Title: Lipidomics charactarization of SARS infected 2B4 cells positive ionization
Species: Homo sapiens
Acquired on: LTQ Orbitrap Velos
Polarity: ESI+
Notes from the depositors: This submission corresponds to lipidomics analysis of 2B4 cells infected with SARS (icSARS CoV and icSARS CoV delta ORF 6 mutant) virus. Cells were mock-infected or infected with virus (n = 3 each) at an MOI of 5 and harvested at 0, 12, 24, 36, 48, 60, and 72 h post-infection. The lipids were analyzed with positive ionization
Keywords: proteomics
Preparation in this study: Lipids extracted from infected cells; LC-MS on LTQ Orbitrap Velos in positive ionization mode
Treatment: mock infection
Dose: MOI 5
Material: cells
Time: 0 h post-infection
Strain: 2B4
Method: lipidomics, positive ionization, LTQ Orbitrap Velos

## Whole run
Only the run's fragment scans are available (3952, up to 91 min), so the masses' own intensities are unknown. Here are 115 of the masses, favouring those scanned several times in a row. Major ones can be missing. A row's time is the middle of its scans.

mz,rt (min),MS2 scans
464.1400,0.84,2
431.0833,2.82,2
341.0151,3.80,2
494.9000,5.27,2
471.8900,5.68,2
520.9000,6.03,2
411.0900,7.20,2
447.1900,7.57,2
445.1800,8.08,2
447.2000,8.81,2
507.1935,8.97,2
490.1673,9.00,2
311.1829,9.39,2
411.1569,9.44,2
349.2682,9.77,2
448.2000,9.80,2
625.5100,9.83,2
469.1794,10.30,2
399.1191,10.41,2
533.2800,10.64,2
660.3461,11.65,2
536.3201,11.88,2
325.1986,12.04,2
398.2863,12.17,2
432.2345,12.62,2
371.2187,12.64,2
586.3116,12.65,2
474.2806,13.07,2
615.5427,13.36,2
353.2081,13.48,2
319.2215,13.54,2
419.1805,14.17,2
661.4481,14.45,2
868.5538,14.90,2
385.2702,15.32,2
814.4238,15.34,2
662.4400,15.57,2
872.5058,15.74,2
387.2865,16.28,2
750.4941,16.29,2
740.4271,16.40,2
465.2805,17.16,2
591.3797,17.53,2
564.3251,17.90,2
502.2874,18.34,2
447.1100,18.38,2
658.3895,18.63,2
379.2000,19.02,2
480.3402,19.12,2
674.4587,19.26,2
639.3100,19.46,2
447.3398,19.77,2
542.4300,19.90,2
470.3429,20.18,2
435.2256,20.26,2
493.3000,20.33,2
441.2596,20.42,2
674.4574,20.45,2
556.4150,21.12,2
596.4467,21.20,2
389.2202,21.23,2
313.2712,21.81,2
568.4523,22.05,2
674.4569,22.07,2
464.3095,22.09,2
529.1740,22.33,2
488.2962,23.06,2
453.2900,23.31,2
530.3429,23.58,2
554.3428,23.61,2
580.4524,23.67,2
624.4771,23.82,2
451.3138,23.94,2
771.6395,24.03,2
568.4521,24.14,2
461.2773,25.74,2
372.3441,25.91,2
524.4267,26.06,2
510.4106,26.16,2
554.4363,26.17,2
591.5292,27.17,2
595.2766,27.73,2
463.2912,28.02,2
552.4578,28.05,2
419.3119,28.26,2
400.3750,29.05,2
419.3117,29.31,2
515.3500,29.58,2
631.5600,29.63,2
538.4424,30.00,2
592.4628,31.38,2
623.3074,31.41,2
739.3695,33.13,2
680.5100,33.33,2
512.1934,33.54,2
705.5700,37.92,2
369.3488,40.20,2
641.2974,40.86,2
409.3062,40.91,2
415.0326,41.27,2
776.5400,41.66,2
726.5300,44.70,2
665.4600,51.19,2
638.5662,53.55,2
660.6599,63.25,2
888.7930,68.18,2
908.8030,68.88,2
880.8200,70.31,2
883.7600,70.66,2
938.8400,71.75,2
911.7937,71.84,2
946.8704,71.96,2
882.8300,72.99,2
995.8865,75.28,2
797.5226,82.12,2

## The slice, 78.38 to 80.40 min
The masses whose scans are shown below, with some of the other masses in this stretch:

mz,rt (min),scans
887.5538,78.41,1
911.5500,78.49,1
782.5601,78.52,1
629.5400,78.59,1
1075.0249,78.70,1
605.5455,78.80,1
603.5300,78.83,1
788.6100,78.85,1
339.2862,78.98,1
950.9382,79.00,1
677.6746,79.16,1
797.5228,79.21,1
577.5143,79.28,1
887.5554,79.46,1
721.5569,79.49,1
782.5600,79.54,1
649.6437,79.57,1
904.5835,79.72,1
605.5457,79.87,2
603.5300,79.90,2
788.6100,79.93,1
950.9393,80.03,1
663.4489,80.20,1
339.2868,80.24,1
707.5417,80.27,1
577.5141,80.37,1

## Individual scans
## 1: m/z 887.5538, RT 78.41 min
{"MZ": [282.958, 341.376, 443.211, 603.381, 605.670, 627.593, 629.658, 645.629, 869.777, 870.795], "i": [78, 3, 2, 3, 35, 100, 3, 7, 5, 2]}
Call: Tentative composition C47H84O13P+. A better scan would help confirm this.

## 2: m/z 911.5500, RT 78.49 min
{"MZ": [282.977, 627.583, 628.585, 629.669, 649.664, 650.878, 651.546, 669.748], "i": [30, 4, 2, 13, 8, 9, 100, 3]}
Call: Tentatively the lipid PI 40:7 (C49H81O13P, [M+H]+). The selected precursor is its M+2 isotope peak.

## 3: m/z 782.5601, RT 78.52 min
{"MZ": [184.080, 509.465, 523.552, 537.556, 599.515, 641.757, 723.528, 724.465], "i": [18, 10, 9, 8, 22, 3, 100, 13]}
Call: Tentatively the lipid PC 34:1 (C42H82NO8P, [M+Na]+).
Peaks: 509.465 = C34H62NaO+ | 537.556 = C36H73O2+

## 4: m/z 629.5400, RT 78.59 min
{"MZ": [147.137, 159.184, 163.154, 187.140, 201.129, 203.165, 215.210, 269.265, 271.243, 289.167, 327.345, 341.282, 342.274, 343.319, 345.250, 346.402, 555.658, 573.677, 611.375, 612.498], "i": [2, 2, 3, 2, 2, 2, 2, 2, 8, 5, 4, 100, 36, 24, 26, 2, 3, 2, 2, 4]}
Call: Ranked ion formulas (unconfirmed): C36H73N2O6+ 0.39. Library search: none.

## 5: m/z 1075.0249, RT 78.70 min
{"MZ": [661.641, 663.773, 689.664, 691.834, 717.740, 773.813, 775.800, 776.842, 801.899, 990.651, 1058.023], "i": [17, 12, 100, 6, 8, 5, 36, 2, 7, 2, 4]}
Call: Tentative composition C69H136NO6+.
Peaks: 661.641 = C44H85O3+ | 717.740 = C49H97O2+

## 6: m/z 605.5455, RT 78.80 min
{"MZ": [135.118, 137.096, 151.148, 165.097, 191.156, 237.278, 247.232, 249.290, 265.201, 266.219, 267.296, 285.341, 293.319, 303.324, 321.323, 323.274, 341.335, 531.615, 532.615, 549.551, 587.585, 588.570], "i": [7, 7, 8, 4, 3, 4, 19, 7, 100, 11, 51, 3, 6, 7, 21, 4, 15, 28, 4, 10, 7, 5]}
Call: Tentative composition C39H73O4+.

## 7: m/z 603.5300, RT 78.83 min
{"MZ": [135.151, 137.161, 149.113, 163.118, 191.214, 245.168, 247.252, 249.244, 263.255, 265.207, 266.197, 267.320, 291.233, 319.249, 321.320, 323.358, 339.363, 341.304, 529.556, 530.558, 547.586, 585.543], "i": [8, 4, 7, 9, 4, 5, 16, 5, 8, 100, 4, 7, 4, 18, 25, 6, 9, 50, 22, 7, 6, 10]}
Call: Tentative composition C39H71O4+.

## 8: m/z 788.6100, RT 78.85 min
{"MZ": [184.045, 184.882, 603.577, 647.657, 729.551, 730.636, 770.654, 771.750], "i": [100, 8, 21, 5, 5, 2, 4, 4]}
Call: Tentative composition C44H87NO8P+. A better scan would help confirm this.

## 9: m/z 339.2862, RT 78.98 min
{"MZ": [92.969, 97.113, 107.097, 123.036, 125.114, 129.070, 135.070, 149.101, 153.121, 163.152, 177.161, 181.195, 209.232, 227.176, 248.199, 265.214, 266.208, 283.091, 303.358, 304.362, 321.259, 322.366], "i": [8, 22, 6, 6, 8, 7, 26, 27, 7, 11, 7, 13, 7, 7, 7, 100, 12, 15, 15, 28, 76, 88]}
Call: Tentative composition C21H39O3+. Some main peaks are unassigned, so the spectrum may be mixed.

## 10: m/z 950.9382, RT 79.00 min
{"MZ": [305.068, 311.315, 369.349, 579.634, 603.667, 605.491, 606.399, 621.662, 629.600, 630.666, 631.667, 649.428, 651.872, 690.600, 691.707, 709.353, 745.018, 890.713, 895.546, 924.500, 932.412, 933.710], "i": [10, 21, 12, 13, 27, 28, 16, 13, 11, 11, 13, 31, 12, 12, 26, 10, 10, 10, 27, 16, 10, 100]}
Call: Tentative composition C61H124NO5+. A better scan would help confirm this. Some main peaks are unassigned, so the spectrum may be mixed.

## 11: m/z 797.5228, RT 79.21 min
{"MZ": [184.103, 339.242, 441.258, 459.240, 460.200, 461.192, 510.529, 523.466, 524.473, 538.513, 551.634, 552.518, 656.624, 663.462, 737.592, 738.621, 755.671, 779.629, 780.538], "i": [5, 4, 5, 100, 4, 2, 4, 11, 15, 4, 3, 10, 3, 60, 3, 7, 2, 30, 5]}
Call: Tentative composition C42H79NaO10P+. A better scan would help confirm this.

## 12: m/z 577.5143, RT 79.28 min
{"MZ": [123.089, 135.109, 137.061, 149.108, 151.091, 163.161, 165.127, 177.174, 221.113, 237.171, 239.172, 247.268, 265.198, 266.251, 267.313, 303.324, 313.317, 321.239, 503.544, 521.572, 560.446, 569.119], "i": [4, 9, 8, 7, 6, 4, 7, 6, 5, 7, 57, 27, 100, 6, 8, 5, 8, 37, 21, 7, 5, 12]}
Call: Ion formula C37H69O4+; adduct and structure open. A better scan would help confirm this.

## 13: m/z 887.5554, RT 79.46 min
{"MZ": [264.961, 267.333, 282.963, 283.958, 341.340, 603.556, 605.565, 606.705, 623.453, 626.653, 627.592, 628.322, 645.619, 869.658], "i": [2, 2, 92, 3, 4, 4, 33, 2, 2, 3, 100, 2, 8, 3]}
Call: Likely formula C45H85O13P ([M+Na]+, ion C45H85NaO13P+). Class: Glycerophospholipids. A better scan would help confirm this.

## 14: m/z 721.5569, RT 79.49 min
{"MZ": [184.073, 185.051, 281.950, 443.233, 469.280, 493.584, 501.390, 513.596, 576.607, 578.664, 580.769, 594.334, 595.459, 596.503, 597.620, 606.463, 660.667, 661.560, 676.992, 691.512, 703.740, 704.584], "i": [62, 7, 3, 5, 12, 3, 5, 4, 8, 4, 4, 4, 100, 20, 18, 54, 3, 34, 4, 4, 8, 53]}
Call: Ranked ion formulas (unconfirmed): C42H78N2O5P+ 0.09. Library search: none.

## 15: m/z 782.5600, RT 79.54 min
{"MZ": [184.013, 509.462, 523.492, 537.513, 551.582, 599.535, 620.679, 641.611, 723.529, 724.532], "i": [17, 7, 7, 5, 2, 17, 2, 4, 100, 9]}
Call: Tentative composition C44H81NO8P+. A better scan would help confirm this.
Peaks: 599.535 = C40H71O3+ | 723.529 = C42H76O7P+ loss of C2H5NO

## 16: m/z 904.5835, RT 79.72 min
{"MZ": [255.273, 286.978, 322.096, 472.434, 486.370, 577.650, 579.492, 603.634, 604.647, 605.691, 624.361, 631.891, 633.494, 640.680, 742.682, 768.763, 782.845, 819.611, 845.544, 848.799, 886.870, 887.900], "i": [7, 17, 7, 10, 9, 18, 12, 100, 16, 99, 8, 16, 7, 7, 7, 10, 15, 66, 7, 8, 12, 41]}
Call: Tentative composition C47H87NO13P+.

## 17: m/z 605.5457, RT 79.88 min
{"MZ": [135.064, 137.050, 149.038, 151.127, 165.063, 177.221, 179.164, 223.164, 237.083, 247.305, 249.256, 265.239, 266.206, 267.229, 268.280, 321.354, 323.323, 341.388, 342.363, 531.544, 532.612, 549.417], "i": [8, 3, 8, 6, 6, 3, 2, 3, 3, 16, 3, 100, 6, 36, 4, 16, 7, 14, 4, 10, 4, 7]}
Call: Tentative composition C39H73O4+.

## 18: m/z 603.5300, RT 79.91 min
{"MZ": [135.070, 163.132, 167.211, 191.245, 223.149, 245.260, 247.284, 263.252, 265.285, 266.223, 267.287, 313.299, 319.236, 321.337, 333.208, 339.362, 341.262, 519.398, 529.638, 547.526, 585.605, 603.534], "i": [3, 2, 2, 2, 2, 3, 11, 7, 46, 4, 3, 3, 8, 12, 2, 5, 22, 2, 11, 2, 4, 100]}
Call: Ion formula C39H71O4+; adduct and structure open. A better scan would help confirm this. Some main peaks are unassigned, so the spectrum may be mixed.

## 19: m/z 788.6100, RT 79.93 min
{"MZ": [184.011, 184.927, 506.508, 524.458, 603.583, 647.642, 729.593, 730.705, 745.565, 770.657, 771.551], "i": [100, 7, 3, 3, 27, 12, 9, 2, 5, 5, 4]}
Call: Tentatively the lipid PC 36:1 (C44H86NO8P, [M+H]+). A better scan would help confirm this.
Peaks: 745.565 = C42H82O8P+ loss of C2H5N

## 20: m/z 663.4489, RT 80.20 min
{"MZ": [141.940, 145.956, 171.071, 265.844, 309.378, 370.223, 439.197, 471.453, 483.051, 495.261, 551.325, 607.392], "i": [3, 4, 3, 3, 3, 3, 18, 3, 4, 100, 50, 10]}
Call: Likely Tris(2,4-di-tert-butylphenyl)phosphate, CC(C)(C)c1ccc(OP(=O)(Oc2ccc(C(C)(C)C)cc2C(C)(C)C)Oc2ccc(C(C)(C)C)cc2C(C)(C)C)c(C(C)(C)C)c1 or a close isomer (C42H63O4P, [M+H]+). Class: Organic phosphoric acids and derivatives.
Peaks: 495.261 = C30H40O4P+ | 551.325 = C34H48O4P+
Chance of each structure for C42H63O4P [M+H]+: 43% Tris(2,4-di-tert-butylphenyl)phosphate, CC(C)(C)c1ccc(OP(=O)(Oc2ccc(C(C)(C)C)cc2C(C)(C)C)Oc2ccc(C(C)(C)C)cc2C(C)(C)C)c(C(C)(C)C)c1 | 4% tris(3,5-ditert-butylphenyl) phosphate, CC(C)(C)c1cc(OP(=O)(Oc2cc(C(C)(C)C)cc(C(C)(C)C)c2)Oc2cc(C(C)(C)C)cc(C(C)(C)C)c2)cc(C(C)(C)C)c1 | 53% none of these

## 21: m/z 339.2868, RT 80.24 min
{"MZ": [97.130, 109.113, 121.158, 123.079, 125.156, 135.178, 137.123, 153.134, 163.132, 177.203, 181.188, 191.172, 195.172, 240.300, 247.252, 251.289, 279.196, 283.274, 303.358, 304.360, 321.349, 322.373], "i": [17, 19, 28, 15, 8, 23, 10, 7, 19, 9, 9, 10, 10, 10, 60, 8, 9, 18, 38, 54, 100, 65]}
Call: Ion formula C21H39O3+; adduct and structure open. A better scan would help confirm this. Some main peaks are unassigned, so the spectrum may be mixed.

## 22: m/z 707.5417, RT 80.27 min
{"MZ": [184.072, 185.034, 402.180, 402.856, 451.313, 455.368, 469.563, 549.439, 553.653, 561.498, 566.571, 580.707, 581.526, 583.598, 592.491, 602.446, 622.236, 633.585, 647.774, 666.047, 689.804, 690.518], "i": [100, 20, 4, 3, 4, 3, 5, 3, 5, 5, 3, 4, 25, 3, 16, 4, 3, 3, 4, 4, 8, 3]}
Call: Tentatively the lipid SM 36:4;O2 (C41H77N2O6P, [M+H-H2O]+).
Peaks: 184.072 = C5H15NO4P+ | 581.526 = C40H69O2+

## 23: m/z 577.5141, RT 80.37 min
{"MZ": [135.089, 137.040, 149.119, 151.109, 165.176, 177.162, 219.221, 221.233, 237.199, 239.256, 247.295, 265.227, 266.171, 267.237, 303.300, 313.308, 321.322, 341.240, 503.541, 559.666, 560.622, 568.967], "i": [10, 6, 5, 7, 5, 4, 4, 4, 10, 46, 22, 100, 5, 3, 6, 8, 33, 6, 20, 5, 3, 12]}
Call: Ion formula C37H69O4+; adduct and structure open. A better scan would help confirm this.

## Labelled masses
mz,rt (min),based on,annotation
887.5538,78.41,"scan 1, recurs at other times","tentatively C47H84O13P+ (perhaps background, or a peak's tail)"
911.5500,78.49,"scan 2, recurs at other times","perhaps an isotope peak of C49H82O13P+ (perhaps background, or a peak's tail)"
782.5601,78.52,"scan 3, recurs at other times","tentatively PC 34:1, C42H82NO8P [M+Na]+ (perhaps background, or a peak's tail)"
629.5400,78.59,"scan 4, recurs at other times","unknown (perhaps background, or a peak's tail)"
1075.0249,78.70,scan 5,tentatively C69H136NO6+
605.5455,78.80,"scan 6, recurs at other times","tentatively C39H73O4+ (perhaps background, or a peak's tail)"
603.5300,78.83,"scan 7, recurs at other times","tentatively C39H71O4+ (perhaps background, or a peak's tail)"
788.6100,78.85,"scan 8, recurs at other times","tentatively C44H87NO8P+ (perhaps background, or a peak's tail)"
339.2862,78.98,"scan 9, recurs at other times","tentatively C21H39O3+ (the spectrum may be mixed) (perhaps background, or a peak's tail)"
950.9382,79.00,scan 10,tentatively C61H124NO5+ (the spectrum may be mixed)
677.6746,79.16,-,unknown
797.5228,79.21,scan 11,tentatively C42H79NaO10P+
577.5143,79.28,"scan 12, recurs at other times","probably C37H69O4+ (perhaps background, or a peak's tail)"
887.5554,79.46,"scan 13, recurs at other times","probably C45H85O13P [M+Na]+ (perhaps background, or a peak's tail)"
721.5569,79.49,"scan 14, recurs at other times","unknown (perhaps background, or a peak's tail)"
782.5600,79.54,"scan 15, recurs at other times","tentatively C44H81NO8P+ (perhaps background, or a peak's tail)"
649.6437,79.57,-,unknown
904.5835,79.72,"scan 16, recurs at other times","tentatively C47H87NO13P+ (perhaps background, or a peak's tail)"
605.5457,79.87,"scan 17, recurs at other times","tentatively C39H73O4+ (perhaps background, or a peak's tail)"
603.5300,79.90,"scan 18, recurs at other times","probably C39H71O4+ (the spectrum may be mixed) (perhaps background, or a peak's tail)"
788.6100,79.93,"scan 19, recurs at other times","tentatively PC 36:1, C44H86NO8P [M+H]+ (perhaps background, or a peak's tail)"
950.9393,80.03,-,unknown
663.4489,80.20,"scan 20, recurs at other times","likely Tris(2,4-di-tert-butylphenyl)phosphate or an isomer, C42H63O4P [M+H]+, usually a lab contaminant (perhaps background, or a peak's tail)"
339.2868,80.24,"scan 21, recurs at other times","probably C21H39O3+ (the spectrum may be mixed) (perhaps background, or a peak's tail)"
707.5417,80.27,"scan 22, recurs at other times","tentatively SM 36:4;O2, C41H77N2O6P [M+H-H2O]+ (perhaps background, or a peak's tail)"
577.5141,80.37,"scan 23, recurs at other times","probably C37H69O4+ (perhaps background, or a peak's tail)"